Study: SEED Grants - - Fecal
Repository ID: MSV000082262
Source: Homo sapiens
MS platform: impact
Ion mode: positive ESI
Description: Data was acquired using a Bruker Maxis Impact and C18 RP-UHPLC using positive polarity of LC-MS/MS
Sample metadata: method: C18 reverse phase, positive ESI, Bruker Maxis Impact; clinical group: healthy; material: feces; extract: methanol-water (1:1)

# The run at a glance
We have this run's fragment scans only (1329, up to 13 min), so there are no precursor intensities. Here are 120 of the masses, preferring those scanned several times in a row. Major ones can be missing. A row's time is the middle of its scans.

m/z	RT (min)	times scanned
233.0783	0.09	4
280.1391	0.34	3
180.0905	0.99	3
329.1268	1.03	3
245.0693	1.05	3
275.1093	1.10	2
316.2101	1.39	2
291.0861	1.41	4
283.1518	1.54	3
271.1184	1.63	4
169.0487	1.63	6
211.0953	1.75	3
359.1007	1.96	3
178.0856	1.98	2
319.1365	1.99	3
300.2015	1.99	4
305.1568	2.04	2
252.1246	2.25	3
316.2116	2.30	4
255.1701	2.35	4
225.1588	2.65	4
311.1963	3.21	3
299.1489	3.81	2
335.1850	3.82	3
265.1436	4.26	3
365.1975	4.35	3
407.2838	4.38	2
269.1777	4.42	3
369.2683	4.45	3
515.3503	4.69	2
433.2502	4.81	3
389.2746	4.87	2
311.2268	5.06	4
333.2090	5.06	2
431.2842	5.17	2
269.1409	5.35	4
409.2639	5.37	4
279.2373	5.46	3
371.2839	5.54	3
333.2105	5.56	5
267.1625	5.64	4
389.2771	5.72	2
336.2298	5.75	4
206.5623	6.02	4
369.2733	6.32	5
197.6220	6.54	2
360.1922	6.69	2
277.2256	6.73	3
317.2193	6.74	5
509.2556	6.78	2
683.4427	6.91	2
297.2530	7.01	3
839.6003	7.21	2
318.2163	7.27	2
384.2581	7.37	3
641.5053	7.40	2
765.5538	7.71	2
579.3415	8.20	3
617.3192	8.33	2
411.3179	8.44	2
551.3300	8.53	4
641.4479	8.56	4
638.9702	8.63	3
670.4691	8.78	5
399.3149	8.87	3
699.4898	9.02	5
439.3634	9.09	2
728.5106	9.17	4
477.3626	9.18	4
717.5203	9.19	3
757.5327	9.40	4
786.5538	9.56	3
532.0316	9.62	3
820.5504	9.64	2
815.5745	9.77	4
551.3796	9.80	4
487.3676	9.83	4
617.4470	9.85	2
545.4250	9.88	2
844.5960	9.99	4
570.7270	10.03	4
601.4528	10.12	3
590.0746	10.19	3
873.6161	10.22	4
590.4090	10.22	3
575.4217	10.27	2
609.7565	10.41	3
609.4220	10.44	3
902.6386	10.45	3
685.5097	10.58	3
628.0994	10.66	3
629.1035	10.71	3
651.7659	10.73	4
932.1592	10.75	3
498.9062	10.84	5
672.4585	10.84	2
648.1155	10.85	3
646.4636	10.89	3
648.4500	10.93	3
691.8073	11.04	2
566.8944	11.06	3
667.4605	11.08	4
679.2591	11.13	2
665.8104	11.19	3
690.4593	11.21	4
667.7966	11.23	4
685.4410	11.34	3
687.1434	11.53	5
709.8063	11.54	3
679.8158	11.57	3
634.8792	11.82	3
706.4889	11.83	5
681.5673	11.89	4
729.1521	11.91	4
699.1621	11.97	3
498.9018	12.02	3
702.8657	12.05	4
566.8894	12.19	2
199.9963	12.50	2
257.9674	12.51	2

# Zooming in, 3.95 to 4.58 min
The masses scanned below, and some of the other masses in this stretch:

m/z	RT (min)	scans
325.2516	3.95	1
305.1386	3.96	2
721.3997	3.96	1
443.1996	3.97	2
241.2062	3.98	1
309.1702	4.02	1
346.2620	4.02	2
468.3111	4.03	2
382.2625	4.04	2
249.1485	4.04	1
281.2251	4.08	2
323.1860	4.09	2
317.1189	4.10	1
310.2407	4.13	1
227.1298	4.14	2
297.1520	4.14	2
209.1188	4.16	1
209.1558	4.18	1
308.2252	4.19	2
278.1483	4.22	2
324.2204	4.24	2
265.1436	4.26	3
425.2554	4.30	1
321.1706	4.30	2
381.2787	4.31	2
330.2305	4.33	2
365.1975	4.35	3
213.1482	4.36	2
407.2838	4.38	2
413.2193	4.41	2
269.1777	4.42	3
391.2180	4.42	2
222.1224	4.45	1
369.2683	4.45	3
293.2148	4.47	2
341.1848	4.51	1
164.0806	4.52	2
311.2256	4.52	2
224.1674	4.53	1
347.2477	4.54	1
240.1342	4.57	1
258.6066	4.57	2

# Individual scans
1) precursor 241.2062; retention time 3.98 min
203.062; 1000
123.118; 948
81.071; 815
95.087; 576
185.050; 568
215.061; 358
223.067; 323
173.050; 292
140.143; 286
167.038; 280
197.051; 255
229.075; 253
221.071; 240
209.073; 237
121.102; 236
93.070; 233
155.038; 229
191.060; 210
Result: Unassigned.

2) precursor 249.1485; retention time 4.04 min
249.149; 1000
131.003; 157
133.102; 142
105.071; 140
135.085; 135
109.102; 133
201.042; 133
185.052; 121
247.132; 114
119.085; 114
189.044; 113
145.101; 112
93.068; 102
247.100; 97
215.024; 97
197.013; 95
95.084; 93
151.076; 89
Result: Ion formula probably C15H21O3+.

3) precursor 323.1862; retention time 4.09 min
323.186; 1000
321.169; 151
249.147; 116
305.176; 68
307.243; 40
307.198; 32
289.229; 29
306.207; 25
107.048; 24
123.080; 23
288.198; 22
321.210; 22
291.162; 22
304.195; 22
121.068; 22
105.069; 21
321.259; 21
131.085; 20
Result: Ion formula probably C18H27O5+.

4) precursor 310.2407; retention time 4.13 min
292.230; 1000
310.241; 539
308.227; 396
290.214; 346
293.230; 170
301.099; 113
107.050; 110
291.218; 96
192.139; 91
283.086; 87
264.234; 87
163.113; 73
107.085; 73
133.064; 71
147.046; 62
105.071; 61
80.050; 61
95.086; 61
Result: Ion formula probably C18H32NO3+. A better scan would help confirm this. Estimated probability 0.81.
Peaks: 80.050 C5H6N+; 95.086 C7H11+; 105.071 C8H9+; 107.050 C7H7O+; 107.085 C8H11+; 133.064 C9H9O+; 147.046 C9H7O2+; 163.113 C11H15O+ (C7H17NO2 lost); 192.139 C12H18NO+ (C6H14O2 lost); 264.234 C17H30NO+ (CH2O2 lost); 292.230 C18H30NO2+ (H2O lost); 310.241 C18H32NO3+ precursor

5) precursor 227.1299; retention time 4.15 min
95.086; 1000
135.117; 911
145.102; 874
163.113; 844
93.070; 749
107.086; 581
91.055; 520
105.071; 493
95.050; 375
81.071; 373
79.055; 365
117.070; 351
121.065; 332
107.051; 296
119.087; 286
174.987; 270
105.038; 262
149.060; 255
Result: C12H19O4+; most likely C12H18O4 as [M+H]+. No structure assigned. A better scan would help confirm this. Estimated probability 0.83.
Peaks: 79.055 C6H7+ (C6H12O4 lost); 81.071 C6H9+ (C6H10O4 lost); 91.055 C7H7+ (C5H12O4 lost); 93.070 C7H9+ (C5H10O4 lost); 95.050 C6H7O+ (C6H12O3 lost); 95.086 C7H11+ (C5H8O4 lost); 105.071 C8H9+ (C4H10O4 lost); 107.086 C8H11+ (C4H8O4 lost); 117.070 C9H9+; 119.087 C9H11+ (C3H8O4 lost); 121.065 C8H9O+ (C4H10O3 lost); 135.117 C10H15+ (C2H4O4 lost); 145.102 C11H13+; 149.060 C9H9O2+; 163.113 C11H15O+ (CH2O2 + H2O lost)

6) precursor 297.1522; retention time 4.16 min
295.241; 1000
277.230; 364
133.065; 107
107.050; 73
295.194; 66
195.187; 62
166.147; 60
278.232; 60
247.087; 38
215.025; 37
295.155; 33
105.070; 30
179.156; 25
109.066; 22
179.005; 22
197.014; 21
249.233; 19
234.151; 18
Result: The ion is C19H21O3+. A better scan would help confirm this. Much of the strong signal is not assigned to this ion.

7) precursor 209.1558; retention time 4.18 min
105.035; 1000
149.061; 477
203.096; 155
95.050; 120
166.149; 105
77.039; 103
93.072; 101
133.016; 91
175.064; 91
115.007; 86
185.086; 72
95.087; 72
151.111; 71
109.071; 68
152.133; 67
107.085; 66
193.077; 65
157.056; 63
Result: The ion is C13H21O2+. A better scan would help confirm this. Estimated probability 0.95.
Peaks: 77.039 C6H5+ (C7H16O2 lost); 93.072 C7H9+ (C6H12O2 lost); 95.050 C6H7O+ (C7H14O lost); 95.087 C7H11+ (C6H10O2 lost); 105.035 C7H5O+; 107.085 C8H11+ (C5H10O2 lost); 151.111 C10H15O+ (C3H6O lost)

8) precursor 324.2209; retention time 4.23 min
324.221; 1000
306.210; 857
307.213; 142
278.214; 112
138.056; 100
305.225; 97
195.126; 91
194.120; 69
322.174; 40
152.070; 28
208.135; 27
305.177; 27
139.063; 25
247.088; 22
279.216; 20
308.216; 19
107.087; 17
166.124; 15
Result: C18H30NO4+; most likely C18H29NO4 as [M+H]+. No structure assigned. A better scan would help confirm this. Estimated probability 0.89.
Peaks: 138.056 C7H8NO2+ (C11H22O2 lost); 194.120 C11H16NO2+ (C7H14O2 lost); 278.214 C17H28NO2+ (CH2O2 lost); 306.210 C18H28NO3+ (H2O lost); 324.221 C18H30NO4+ precursor

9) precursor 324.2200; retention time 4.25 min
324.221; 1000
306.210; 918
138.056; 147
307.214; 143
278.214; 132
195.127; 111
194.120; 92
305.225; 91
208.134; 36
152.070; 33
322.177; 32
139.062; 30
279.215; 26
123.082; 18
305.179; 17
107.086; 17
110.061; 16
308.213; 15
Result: C18H30NO4+; most likely C18H29NO4 as [M+H]+. No structure assigned. A better scan would help confirm this. Estimated probability 0.87.
Peaks: 138.056 C7H8NO2+ (C11H22O2 lost); 194.120 C11H16NO2+ (C7H14O2 lost); 278.214 C17H28NO2+ (CH2O2 lost); 306.210 C18H28NO3+ (H2O lost); 324.221 C18H30NO4+ precursor

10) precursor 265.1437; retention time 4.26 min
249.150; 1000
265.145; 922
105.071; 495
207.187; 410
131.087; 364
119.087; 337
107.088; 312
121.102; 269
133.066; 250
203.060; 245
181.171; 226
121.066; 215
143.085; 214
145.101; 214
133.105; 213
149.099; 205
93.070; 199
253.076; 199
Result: Ion formula probably C15H21O4+.

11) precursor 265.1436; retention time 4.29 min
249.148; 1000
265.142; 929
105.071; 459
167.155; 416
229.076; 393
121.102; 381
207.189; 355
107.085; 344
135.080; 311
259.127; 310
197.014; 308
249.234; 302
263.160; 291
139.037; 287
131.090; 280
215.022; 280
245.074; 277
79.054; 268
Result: The ion is C15H21O4+. Much of the strong signal is not assigned to this ion.

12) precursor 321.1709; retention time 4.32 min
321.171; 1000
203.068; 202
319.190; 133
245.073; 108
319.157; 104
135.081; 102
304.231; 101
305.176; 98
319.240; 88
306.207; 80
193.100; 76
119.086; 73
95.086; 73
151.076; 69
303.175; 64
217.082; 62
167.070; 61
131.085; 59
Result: No annotation.

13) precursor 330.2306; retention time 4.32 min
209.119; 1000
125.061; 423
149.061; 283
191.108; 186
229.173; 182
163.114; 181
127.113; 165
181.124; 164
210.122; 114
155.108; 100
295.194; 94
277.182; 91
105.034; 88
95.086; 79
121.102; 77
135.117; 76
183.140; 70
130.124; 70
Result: C17H32NO5+; most likely C17H28O5 as [M+NH4]+. No structure assigned. Much of the strong signal is not assigned to this ion.

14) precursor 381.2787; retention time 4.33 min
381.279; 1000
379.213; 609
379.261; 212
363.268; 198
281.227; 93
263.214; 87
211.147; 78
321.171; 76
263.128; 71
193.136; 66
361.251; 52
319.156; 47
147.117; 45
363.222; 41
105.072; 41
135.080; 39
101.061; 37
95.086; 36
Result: Mass differences fit H2O to 363.268.

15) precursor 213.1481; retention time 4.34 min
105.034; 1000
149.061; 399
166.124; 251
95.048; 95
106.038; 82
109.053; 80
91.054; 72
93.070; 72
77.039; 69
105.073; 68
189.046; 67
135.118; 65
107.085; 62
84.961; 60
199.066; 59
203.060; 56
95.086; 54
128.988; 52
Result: Ion formula probably C12H21O3+. Estimated probability 0.81.
Peaks: 77.039 C6H5+; 91.054 C7H7+; 93.070 C7H9+ (C5H12O3 lost); 95.048 C6H7O+ (C6H14O2 lost); 95.086 C7H11+ (C5H10O3 lost); 105.034 C7H5O+; 107.085 C8H11+ (C4H10O3 lost); 135.118 C10H15+ (C2H6O3 lost)

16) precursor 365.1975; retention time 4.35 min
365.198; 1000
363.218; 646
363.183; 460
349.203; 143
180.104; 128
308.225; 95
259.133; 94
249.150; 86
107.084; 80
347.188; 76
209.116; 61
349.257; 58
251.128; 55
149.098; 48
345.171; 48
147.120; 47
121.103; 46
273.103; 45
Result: Ion formula probably C20H29O6+. A better scan would help confirm this.

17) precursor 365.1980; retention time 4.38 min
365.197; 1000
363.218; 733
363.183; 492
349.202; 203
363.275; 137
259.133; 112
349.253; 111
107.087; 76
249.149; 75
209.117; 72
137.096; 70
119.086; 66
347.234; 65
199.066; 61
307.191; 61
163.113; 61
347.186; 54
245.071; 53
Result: Ion formula probably C20H29O6+. A better scan would help confirm this.

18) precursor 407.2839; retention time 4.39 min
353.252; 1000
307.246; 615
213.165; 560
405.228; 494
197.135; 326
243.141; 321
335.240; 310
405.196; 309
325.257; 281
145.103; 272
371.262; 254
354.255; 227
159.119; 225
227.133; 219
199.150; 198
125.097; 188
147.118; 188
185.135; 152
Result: [M+H]+ of C24H38O5, probably 3-alpha-7-beta-12-keto, CC(CCC(=O)O)C1CCC2C3C(O)CC4CC(O)CCC4(C)C3CC(=O)C12C. Estimated probability 0.81. Likely class: Steroids and steroid derivatives. A better scan would help confirm this.
Peaks: 125.097 C8H13O+; 145.103 C11H13+; 147.118 C11H15+; 185.135 C14H17+; 197.135 C15H17+; 199.150 C15H19+; 213.165 C16H21+ (C8H18O5 lost); 325.257 C23H33O+; 335.240 C24H31O+; 353.252 C24H33O2+ (3 H2O lost); 371.262 C24H35O3+ (2 H2O lost)
Candidates for C24H38O5 [M+H]+, with the chance of each: 0.81 3-alpha-7-beta-12-keto, CC(CCC(=O)O)C1CCC2C3C(O)CC4CC(O)CCC4(C)C3CC(=O)C12C; 0.04 CC(CCC(=O)O)C1CC(=O)C2C3CCC4CC(O)CCC4(C)C3CC(O)C12C; 0.15 none of these

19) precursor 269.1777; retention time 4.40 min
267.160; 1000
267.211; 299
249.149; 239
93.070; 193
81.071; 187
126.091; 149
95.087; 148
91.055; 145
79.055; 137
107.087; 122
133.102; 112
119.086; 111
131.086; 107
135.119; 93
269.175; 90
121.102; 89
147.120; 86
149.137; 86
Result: Ion formula probably C15H25O4+.

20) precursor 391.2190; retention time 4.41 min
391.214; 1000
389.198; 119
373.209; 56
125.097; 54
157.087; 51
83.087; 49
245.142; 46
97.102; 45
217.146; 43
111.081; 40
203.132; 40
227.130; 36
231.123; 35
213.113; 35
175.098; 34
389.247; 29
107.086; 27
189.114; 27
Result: Ranked ion formulas (unconfirmed): C21H32N2O3P+ 0.16. Mass differences fit H2O to 373.209. By mass alone: 107.086 C8H11+, 97.102 C7H13+, 83.087 C6H11+.

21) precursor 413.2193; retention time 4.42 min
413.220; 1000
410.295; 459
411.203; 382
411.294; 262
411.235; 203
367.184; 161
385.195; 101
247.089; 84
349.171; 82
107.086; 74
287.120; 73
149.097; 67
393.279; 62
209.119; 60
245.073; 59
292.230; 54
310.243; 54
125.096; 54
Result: Ion formula probably C19H34NaO8+. Another ion of the same compound would help confirm this. Much of the strong signal is not assigned to this ion.

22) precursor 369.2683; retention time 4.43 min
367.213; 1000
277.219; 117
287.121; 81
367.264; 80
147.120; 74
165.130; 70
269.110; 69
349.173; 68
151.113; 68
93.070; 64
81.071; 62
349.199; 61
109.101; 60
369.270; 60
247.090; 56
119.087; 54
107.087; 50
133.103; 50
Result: Ion formula probably C21H37O5+. A better scan would help confirm this. Much of the strong signal is not assigned to this ion.

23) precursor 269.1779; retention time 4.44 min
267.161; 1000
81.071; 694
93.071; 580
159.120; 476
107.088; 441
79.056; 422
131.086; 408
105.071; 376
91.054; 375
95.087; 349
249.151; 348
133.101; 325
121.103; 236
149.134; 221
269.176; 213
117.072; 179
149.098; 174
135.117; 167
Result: Ion formula probably C15H25O4+. Estimated probability 0.79.
Peaks: 79.056 C6H7+ (C9H18O4 lost); 81.071 C6H9+ (C9H16O4 lost); 91.054 C7H7+ (C8H18O4 lost); 93.071 C7H9+ (C8H16O4 lost); 95.087 C7H11+ (C8H14O4 lost); 105.071 C8H9+ (C7H16O4 lost); 107.088 C8H11+ (C7H14O4 lost); 117.072 C9H9+; 121.103 C9H13+ (C6H12O4 lost); 131.086 C10H11+; 133.101 C10H13+ (C5H12O4 lost); 135.117 C10H15+ (C5H10O4 lost); 149.134 C11H17+ (C4H8O4 lost); 269.176 C15H25O4+ precursor

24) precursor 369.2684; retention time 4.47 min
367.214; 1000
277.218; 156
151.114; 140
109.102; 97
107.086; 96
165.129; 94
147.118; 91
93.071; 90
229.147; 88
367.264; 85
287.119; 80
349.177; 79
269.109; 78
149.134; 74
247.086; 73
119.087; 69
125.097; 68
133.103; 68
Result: C21H37O5+; most likely C21H36O5 as [M+H]+. No structure assigned. Much of the strong signal is not assigned to this ion.

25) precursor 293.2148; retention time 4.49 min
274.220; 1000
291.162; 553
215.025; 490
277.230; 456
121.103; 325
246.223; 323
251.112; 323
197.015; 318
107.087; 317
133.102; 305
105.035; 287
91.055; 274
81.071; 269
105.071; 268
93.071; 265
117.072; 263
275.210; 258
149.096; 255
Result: Ion formula probably C18H29O3+. A better scan would help confirm this. Estimated probability 0.58.
Peaks: 81.071 C6H9+; 91.055 C7H7+; 93.071 C7H9+; 105.035 C7H5O+ (C11H24O2 lost); 105.071 C8H9+ (C10H20O3 lost); 107.087 C8H11+ (C10H18O3 lost); 117.072 C9H9+ (C9H20O3 lost); 121.103 C9H13+ (C9H16O3 lost); 133.102 C10H13+ (C8H16O3 lost); 149.096 C10H13O+ (C8H16O2 lost)

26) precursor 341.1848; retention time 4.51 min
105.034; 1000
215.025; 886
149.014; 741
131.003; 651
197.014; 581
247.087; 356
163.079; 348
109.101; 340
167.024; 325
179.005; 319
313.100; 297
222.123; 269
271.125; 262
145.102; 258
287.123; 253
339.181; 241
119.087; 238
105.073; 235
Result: Unassigned.

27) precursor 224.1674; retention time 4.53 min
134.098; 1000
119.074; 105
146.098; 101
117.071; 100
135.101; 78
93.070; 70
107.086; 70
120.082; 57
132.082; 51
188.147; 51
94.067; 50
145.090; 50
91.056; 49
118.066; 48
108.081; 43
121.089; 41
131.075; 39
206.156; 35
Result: Ion formula probably C13H22NO2+. A better scan would help confirm this. Estimated probability 0.62.
Peaks: 91.056 C7H7+ (C6H15NO2 lost); 93.070 C7H9+ (C6H13NO2 lost); 94.067 C6H8N+ (C7H14O2 lost); 107.086 C8H11+ (C5H11NO2 lost); 108.081 C7H10N+ (C6H12O2 lost); 117.071 C9H9+; 118.066 C8H8N+; 120.082 C8H10N+ (C5H12O2 lost); 134.098 C9H12N+ (C4H10O2 lost); 146.098 C10H12N+

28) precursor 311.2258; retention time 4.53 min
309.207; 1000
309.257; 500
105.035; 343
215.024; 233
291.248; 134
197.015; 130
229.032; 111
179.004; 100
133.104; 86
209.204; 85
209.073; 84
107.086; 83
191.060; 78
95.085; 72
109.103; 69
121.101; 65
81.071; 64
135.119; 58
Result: The ion is C18H31O4+. A better scan would help confirm this.

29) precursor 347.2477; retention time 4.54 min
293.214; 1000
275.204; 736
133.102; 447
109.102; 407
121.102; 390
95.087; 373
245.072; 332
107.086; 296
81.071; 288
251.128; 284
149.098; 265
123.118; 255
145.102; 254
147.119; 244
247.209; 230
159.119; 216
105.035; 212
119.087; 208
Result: C18H35O6+; most likely C18H34O6 as [M+H]+. No structure assigned. Estimated probability 0.87.
Peaks: 81.071 C6H9+; 95.087 C7H11+; 105.035 C7H5O+; 107.086 C8H11+; 109.102 C8H13+; 119.087 C9H11+; 121.102 C9H13+; 123.118 C9H15+; 133.102 C10H13+; 145.102 C11H13+; 147.119 C11H15+; 149.098 C10H13O+; 159.119 C12H15+; 247.209 C17H27O+; 275.204 C18H27O2+; 293.214 C18H29O3+ (3 H2O lost)

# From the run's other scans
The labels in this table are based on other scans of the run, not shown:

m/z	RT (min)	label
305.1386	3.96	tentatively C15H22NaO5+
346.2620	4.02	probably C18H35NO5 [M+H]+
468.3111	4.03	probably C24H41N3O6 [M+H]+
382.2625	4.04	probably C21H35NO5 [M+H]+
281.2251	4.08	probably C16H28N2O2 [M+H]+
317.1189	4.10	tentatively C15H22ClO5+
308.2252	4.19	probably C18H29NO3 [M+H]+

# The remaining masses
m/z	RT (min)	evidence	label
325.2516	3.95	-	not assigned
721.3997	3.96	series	likely a PEG-type polymer or detergent, in a series with steps of C2H4O
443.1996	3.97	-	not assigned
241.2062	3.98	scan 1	not assigned
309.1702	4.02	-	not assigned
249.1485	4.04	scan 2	tentatively C15H21O3+
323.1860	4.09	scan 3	tentatively C18H27O5+
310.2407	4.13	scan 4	tentatively C18H32NO3+
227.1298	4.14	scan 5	probably C12H18O4 [M+H]+
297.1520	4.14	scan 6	probably C19H21O3+ (the spectrum may be mixed)
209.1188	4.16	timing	probably [M+H-H2O]+ of the molecule that gives 227.1298 (C12H18O4)
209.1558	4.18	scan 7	probably C13H21O2+
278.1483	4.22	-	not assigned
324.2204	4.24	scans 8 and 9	probably C18H29NO4 [M+H]+
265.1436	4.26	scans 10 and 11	tentatively C15H21O4+
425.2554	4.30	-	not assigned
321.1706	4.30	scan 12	not assigned
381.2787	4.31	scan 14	not assigned
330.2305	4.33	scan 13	probably C17H28O5 [M+NH4]+ (the spectrum may be mixed)
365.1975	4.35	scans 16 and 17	tentatively C20H29O6+
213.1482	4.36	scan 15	tentatively C12H21O3+
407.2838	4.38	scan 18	likely 3-alpha-7-beta-12-keto, C24H38O5 [M+H]+
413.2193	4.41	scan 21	tentatively C19H34NaO8+ (the spectrum may be mixed)
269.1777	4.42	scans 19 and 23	tentatively C15H25O4+
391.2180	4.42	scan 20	not assigned
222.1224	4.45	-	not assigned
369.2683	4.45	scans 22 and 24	probably C21H36O5 [M+H]+ (the spectrum may be mixed)
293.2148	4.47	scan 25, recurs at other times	tentatively C18H29O3+ (perhaps background, or a peak's tail)
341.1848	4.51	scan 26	not assigned
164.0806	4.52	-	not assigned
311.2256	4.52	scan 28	probably C18H31O4+
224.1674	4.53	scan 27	tentatively C13H22NO2+
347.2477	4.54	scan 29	probably C18H34O6 [M+H]+
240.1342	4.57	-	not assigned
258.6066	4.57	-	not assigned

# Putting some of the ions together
- At 4.14 min, 2 masses probably come from one molecule, C12H18O4: 227.1298 [M+H]+ and 209.1188 [M+H-H2O]+.